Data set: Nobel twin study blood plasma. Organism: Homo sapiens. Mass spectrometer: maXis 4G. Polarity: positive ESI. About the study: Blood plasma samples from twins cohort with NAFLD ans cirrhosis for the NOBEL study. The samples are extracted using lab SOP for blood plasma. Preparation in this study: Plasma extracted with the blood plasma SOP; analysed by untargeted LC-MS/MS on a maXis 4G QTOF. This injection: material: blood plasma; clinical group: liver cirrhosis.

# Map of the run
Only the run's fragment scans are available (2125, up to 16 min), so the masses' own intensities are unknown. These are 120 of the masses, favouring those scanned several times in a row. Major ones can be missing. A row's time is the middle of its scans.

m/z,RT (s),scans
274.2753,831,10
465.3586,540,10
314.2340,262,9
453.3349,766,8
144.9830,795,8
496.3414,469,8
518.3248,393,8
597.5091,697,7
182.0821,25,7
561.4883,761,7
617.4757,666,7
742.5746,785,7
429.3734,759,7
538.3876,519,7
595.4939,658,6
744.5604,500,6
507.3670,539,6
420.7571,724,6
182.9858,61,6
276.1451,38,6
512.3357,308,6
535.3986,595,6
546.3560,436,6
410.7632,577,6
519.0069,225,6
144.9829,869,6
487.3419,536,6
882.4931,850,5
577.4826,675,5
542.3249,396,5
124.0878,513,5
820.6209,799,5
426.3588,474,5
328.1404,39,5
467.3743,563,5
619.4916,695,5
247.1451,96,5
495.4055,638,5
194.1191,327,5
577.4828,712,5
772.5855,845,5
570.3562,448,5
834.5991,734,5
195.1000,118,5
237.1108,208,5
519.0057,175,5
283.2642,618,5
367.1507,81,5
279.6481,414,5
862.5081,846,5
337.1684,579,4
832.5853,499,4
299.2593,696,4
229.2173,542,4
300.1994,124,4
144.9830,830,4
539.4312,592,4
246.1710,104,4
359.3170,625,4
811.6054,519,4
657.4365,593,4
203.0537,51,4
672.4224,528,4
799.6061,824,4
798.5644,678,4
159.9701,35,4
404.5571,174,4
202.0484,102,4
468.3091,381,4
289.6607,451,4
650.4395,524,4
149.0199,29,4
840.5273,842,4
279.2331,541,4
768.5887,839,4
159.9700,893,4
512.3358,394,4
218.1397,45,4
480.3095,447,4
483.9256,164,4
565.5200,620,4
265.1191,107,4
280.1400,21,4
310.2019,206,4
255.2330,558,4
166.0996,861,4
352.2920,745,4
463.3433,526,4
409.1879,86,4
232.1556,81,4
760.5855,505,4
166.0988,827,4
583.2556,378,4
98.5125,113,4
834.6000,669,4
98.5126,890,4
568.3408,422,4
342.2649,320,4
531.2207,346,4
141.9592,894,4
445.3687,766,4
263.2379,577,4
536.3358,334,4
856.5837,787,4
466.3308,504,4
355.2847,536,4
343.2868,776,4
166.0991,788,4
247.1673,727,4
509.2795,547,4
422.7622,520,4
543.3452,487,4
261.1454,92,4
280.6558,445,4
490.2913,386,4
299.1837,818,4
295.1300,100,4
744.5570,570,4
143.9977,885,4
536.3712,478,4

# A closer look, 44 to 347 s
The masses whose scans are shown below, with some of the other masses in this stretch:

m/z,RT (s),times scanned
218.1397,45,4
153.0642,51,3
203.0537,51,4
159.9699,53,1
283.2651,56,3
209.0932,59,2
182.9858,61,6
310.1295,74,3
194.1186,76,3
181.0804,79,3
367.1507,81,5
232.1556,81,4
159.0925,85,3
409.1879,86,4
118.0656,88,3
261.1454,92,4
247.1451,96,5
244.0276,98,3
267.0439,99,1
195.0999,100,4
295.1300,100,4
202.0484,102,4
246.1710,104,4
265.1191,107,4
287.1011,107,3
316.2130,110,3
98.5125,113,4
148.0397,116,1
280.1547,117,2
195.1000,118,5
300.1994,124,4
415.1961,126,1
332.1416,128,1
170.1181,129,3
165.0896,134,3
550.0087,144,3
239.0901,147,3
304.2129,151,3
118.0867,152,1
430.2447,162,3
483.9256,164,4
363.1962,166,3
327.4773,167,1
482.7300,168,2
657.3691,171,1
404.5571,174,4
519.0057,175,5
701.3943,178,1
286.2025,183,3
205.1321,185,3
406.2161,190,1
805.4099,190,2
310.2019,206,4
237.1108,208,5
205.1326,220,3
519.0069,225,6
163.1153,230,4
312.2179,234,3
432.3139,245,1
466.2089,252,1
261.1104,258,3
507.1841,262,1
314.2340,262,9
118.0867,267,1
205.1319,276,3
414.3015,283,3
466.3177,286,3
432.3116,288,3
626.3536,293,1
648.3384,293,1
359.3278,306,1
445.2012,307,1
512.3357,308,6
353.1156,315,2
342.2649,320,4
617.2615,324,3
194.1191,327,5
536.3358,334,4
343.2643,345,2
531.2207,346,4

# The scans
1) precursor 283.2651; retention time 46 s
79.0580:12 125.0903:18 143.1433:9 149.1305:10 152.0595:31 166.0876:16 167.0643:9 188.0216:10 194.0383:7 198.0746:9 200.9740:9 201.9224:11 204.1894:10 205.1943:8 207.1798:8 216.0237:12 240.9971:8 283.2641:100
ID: Tentative composition C18H35O2+. This scan alone may not settle the call.

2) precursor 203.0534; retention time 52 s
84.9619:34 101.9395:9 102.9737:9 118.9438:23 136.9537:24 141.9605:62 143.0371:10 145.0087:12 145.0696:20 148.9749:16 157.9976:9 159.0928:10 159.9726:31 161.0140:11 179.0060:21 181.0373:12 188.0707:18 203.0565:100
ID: Unknown.

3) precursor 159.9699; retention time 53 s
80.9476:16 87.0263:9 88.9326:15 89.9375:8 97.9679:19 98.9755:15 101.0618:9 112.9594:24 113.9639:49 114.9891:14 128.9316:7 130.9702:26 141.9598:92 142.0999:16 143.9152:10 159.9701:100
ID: Likely inorganic or metal-containing ion. (p = 0.65)

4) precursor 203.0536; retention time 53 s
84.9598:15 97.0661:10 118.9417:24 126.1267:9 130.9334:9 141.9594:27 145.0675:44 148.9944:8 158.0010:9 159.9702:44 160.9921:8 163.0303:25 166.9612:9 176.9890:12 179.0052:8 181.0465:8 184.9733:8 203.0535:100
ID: No confident match or formula.

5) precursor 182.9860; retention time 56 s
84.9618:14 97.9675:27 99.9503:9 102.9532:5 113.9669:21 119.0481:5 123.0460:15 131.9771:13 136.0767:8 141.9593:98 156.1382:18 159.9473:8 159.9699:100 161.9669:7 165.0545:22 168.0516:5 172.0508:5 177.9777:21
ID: Likely inorganic or metal-containing ion. (p = 0.80)

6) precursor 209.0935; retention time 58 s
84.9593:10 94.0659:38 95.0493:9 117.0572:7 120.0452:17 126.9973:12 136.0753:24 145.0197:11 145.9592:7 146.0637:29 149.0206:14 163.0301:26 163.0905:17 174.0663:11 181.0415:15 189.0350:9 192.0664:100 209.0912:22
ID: [M+H]+ of C10H12N2O3; best candidate, uncertain: Kynurenine, Nc1ccccc1C(=O)CC(N)C(=O)O. (p = 0.56).
Assigned peaks: 94.0659 C6H8N+; 95.0493 C6H7O+; 120.0452 C7H6NO+; 136.0753 C8H10NO+; 192.0664 C10H10NO3+; 209.0912 C10H13N2O3+ precursor
Structure candidates for C10H12N2O3 [M+H]+, most likely first: Kynurenine, Nc1ccccc1C(=O)CC(N)C(=O)O (56%); none of these (44%)

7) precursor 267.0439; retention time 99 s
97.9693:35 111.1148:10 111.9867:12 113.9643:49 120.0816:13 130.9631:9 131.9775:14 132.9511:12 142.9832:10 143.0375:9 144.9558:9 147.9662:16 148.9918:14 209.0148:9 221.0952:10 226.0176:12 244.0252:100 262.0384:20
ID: Fragments with one fitting formula: 120.0816 C8H10N+.

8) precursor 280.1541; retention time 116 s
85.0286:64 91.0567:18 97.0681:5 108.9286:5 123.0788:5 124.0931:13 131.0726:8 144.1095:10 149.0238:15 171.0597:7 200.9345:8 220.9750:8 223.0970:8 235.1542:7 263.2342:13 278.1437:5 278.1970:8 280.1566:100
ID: Tentative composition C15H22NO4+. This scan alone may not settle the call. (p = 0.73).
Assigned peaks: 85.0286 C4H5O2+; 131.0726 C9H9N+•; 149.0238 C8H5O3+; 223.0970 C12H15O4+; 280.1566 C15H22NO4+ precursor

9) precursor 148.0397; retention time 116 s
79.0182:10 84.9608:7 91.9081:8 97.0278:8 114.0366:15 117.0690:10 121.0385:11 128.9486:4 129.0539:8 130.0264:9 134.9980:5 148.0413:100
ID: Tentative composition C8H6NO2+.

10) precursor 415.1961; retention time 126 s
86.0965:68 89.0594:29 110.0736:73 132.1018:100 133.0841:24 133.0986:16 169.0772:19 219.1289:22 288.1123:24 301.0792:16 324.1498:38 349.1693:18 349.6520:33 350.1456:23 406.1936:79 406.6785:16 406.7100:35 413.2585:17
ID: Fragments with one fitting formula: 89.0594 C4H9O2+, 86.0965 C5H12N+. Possible markers: 89.0594 (polyethylene glycol unit), 86.0965 (leucine or isoleucine immonium).

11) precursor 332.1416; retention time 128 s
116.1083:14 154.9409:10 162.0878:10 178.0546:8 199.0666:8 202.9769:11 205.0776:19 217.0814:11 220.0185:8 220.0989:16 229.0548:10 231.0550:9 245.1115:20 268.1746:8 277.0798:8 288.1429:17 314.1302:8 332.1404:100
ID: C17H19FN3O3+; most likely C17H18FN3O3 as [M+H]+. No structure assigned.

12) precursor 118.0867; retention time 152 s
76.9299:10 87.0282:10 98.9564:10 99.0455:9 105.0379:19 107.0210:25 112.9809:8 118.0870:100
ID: Tentative composition C5H12NO2+.

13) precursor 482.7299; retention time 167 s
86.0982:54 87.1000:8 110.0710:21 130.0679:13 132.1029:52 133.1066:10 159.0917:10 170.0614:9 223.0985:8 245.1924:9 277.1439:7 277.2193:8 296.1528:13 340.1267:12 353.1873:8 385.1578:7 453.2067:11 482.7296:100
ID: Fragments with one fitting formula: 159.0917 C10H11N2+, 132.1029 C6H14NO2+, 110.0710 C5H8N3+. Possible markers: 159.0917 (tryptophan immonium), 110.0710 (histidine immonium).

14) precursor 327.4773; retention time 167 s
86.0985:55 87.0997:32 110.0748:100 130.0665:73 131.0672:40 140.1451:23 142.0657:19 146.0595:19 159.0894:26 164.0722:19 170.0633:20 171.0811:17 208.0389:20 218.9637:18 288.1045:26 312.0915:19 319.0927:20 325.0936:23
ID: No annotation.

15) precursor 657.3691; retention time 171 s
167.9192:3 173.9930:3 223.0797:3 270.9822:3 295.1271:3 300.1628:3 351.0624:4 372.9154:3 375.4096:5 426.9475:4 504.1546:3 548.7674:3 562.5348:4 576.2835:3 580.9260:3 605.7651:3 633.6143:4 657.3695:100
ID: Tentative composition C28H58NaO15+. This ion alone may not settle the call.

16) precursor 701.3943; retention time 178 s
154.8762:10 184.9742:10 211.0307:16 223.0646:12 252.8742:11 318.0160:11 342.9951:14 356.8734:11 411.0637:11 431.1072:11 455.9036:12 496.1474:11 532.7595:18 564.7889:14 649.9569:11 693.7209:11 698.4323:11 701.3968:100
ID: Tentative composition C30H62NaO16+. This ion alone may not settle the call. Some main peaks are unassigned, so the spectrum may be mixed.

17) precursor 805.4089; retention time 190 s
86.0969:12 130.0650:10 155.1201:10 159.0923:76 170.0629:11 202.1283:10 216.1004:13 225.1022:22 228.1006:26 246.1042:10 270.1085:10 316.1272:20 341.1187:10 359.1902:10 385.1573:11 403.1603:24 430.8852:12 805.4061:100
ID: Fragments with one fitting formula: 159.0923 C10H11N2+, 130.0650 C9H8N+, 86.0969 C5H12N+. Possible markers: 159.0923 (tryptophan immonium), 86.0969 (leucine or isoleucine immonium).

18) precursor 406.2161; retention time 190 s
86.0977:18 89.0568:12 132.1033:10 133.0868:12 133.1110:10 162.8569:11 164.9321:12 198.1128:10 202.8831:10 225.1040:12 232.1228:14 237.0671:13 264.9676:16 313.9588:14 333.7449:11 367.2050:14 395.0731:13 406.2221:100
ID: Fragments with one fitting formula: 133.0868 C6H13O3+, 132.1033 C6H14NO2+, 86.0977 C5H12N+. Possible markers: 133.0868 (polyethylene glycol unit), 86.0977 (leucine or isoleucine immonium).

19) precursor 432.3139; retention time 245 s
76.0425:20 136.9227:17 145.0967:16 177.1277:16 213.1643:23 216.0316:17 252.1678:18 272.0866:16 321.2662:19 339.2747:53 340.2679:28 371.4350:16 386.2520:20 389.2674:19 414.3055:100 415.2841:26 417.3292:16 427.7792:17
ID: Tentative composition C26H42NO4+. This scan alone may not settle the call. Some main peaks are unassigned, so the spectrum may be mixed.

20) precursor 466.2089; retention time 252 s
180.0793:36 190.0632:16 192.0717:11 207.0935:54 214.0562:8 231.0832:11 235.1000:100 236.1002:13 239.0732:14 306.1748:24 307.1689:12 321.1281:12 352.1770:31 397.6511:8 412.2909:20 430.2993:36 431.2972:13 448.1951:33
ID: C24H28N5O5+; most likely C24H27N5O5 as [M+H]+. No structure assigned. (p = 0.88). Class: Carboxylic acids and derivatives. This scan alone may not settle the call.
Assigned peaks: 180.0793 C10H12O3+•; 190.0632 C11H10O3+•; 207.0935 C14H11N2+; 236.1002 C6H14N5O5+; 306.1748 C20H22N2O+•; 321.1281 C22H15N3+•; 352.1770 C19H22N5O2+
Structure candidates for C24H27N5O5 [M+H]+, most likely first: CC(C)C(C(=O)O)N(Cc1ccc(-c2ccccc2-c2nn[nH]n2)cc1)C(=O)CCCC(=O)O (in silico) (18%); none of these (82%)

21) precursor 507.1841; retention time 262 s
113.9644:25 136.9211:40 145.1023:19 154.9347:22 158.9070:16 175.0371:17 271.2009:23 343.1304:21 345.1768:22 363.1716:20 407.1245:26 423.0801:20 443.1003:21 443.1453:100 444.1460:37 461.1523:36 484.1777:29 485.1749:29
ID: Fragments with one fitting formula: 145.1023 C11H13+.

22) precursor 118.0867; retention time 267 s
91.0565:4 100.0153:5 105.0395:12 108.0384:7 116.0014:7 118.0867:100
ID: The ion is C5H12NO2+.

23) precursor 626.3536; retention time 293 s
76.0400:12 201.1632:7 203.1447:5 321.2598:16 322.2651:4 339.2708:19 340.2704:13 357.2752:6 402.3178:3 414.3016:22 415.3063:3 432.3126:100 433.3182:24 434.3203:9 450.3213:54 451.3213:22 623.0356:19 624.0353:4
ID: Tentatively Glycochenodeoxycholic acid 3-glucuronide, CC(CCC(=O)NCC(=O)O)C1CCC2C3C(O)CC4CC(OC5OC(C(=O)O)C(O)C(O)C5O)CCC4(C)C3CCC12C or a related isomer (C32H51NO11, [M+H]+). (p = 0.52). Class: Steroids and steroid derivatives.
Assigned peaks: 76.0400 C2H6NO2+; 203.1447 C14H19O+; 321.2598 C24H33+; 339.2708 C24H35O+; 414.3016 C26H40NO3+; 432.3126 C26H42NO4+; 450.3213 C26H44NO5+; 451.3213 C30H43O3+
Structure candidates for C32H51NO11 [M+H]+, most likely first: Glycochenodeoxycholic acid 3-glucuronide, CC(CCC(=O)NCC(=O)O)C1CCC2C3C(O)CC4CC(OC5OC(C(=O)O)C(O)C(O)C5O)CCC4(C)C3CCC12C (7%); CC(CCC(=O)NCC(=O)O)C1CCC2C3CCC4CC(OC5OC(C(=O)O)C(O)C(O)C5O)CCC4(C)C3CC(O)C12C (in silico) (4%); none of these (89%)

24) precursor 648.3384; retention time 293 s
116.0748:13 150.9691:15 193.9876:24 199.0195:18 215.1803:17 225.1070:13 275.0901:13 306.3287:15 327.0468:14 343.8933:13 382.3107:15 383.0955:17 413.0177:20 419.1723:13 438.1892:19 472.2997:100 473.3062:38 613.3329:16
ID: Appears at about the same time as scan 23, and together they fit one molecule, C32H51NO11, as [M+H]+ there and [M+Na]+ here. So this ion is probably C32H51NNaO11+.
Assigned peaks: 215.1803 C16H23+; 275.0901 C13H16NaO5+; 383.0955 C15H20NaO10+; 419.1723 C22H27O8+
Structure candidates for C32H51NO11 [M+Na]+, most likely first: CC(CCC(=O)NCC(=O)O)C1CCC2C3CCC4CC(OC5OC(C(=O)O)C(O)C(O)C5O)CCC4(C)C3CC(O)C12C (in silico) (6%); Glycochenodeoxycholic acid 3-glucuronide, CC(CCC(=O)NCC(=O)O)C1CCC2C3C(O)CC4CC(OC5OC(C(=O)O)C(O)C(O)C5O)CCC4(C)C3CCC12C (4%); none of these (90%)

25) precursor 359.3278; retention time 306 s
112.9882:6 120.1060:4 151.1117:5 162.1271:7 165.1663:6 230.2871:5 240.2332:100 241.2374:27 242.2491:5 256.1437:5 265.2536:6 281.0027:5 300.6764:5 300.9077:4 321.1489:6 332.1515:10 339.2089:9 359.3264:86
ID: Formula candidates: C20H43N2O3+, score 0.12.

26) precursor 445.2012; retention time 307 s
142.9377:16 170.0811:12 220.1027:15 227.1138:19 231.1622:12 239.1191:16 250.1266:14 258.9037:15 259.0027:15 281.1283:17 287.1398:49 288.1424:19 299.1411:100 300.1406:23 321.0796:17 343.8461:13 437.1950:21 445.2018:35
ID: Not annotated.

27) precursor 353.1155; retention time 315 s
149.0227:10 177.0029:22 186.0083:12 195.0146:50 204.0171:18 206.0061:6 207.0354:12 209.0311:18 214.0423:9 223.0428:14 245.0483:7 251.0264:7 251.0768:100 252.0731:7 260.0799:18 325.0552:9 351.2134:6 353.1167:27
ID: Reads as calcium adduct ion (CaC16H22N2O3Na+). (p = 0.59)

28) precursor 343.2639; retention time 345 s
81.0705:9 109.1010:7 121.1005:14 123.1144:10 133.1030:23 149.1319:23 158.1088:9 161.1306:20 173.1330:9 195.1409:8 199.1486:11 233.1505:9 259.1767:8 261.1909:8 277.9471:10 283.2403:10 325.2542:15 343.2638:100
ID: The ion is C23H35O2+.

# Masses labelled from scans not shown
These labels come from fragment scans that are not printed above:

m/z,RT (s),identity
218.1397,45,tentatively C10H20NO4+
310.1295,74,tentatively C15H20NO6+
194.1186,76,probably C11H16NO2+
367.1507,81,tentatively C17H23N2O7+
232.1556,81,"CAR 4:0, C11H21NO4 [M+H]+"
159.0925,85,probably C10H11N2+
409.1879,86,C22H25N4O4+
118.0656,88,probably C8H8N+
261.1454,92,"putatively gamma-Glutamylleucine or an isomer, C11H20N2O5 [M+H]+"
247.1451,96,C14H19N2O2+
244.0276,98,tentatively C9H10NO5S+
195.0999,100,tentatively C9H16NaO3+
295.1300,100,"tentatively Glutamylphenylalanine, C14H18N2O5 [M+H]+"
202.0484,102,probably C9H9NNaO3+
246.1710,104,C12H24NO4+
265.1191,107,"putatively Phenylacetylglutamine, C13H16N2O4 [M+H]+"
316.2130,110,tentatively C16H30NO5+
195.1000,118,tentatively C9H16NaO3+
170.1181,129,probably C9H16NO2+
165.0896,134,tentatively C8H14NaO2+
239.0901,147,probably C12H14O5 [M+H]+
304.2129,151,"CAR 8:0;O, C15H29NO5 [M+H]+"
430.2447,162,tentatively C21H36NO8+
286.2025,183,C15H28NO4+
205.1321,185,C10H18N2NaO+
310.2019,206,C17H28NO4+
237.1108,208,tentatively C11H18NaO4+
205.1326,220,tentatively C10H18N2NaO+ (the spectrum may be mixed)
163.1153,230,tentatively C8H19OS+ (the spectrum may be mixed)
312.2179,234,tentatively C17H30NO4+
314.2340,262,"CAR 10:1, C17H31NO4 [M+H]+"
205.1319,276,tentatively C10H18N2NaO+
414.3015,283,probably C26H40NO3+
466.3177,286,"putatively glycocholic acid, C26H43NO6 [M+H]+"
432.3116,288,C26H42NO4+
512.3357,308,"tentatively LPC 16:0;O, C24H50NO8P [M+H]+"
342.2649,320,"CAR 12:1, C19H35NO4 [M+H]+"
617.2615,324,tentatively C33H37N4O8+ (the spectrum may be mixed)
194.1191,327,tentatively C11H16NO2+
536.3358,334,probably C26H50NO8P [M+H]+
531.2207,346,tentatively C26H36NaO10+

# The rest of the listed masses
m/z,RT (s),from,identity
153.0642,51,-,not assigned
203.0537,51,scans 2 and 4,not assigned
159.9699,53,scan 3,probably an inorganic or metal-containing ion
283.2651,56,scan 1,tentatively C18H35O2+
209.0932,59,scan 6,"tentatively Kynurenine, C10H12N2O3 [M+H]+"
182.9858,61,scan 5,probably an inorganic or metal-containing ion
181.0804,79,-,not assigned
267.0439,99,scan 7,not assigned
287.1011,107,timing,probably [M+Na]+ of the molecule that gives 265.1191 (putatively Phenylacetylglutamine)
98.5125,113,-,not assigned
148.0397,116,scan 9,tentatively C8H6NO2+
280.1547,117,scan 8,tentatively C15H22NO4+
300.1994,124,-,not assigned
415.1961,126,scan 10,not assigned
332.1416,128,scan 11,probably C17H18FN3O3 [M+H]+
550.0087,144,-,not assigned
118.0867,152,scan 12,tentatively C5H12NO2+
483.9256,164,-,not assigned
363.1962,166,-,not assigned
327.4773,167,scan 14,not assigned
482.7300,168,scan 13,not assigned
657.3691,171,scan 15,tentatively C28H58NaO15+
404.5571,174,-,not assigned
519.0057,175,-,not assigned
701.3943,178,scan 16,tentatively C30H62NaO16+ (the spectrum may be mixed)
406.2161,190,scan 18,not assigned
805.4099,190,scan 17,not assigned
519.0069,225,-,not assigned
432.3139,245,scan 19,tentatively C26H42NO4+ (the spectrum may be mixed)
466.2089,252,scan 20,probably C24H27N5O5 [M+H]+
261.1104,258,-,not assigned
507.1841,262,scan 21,not assigned
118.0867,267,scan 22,probably C5H12NO2+
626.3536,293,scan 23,"tentatively Glycochenodeoxycholic acid 3-glucuronide or an isomer, C32H51NO11 [M+H]+"
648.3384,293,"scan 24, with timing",probably [M+Na]+ of the molecule that gives 626.3536 (tentatively Glycochenodeoxycholic acid 3-glucuronide or an isomer)
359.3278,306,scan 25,not assigned
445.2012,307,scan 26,not assigned
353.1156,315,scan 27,probably a calcium adduct ion
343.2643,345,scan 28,probably C23H35O2+

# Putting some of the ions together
- At 107 s, 2 masses probably come from one molecule, putatively Phenylacetylglutamine (C13H16N2O4): 265.1191 [M+H]+ and 287.1011 [M+Na]+.
- At 293 s, 2 masses probably come from one molecule, tentatively Glycochenodeoxycholic acid 3-glucuronide or an isomer (C32H51NO11): 626.3536 [M+H]+ and 648.3384 [M+Na]+.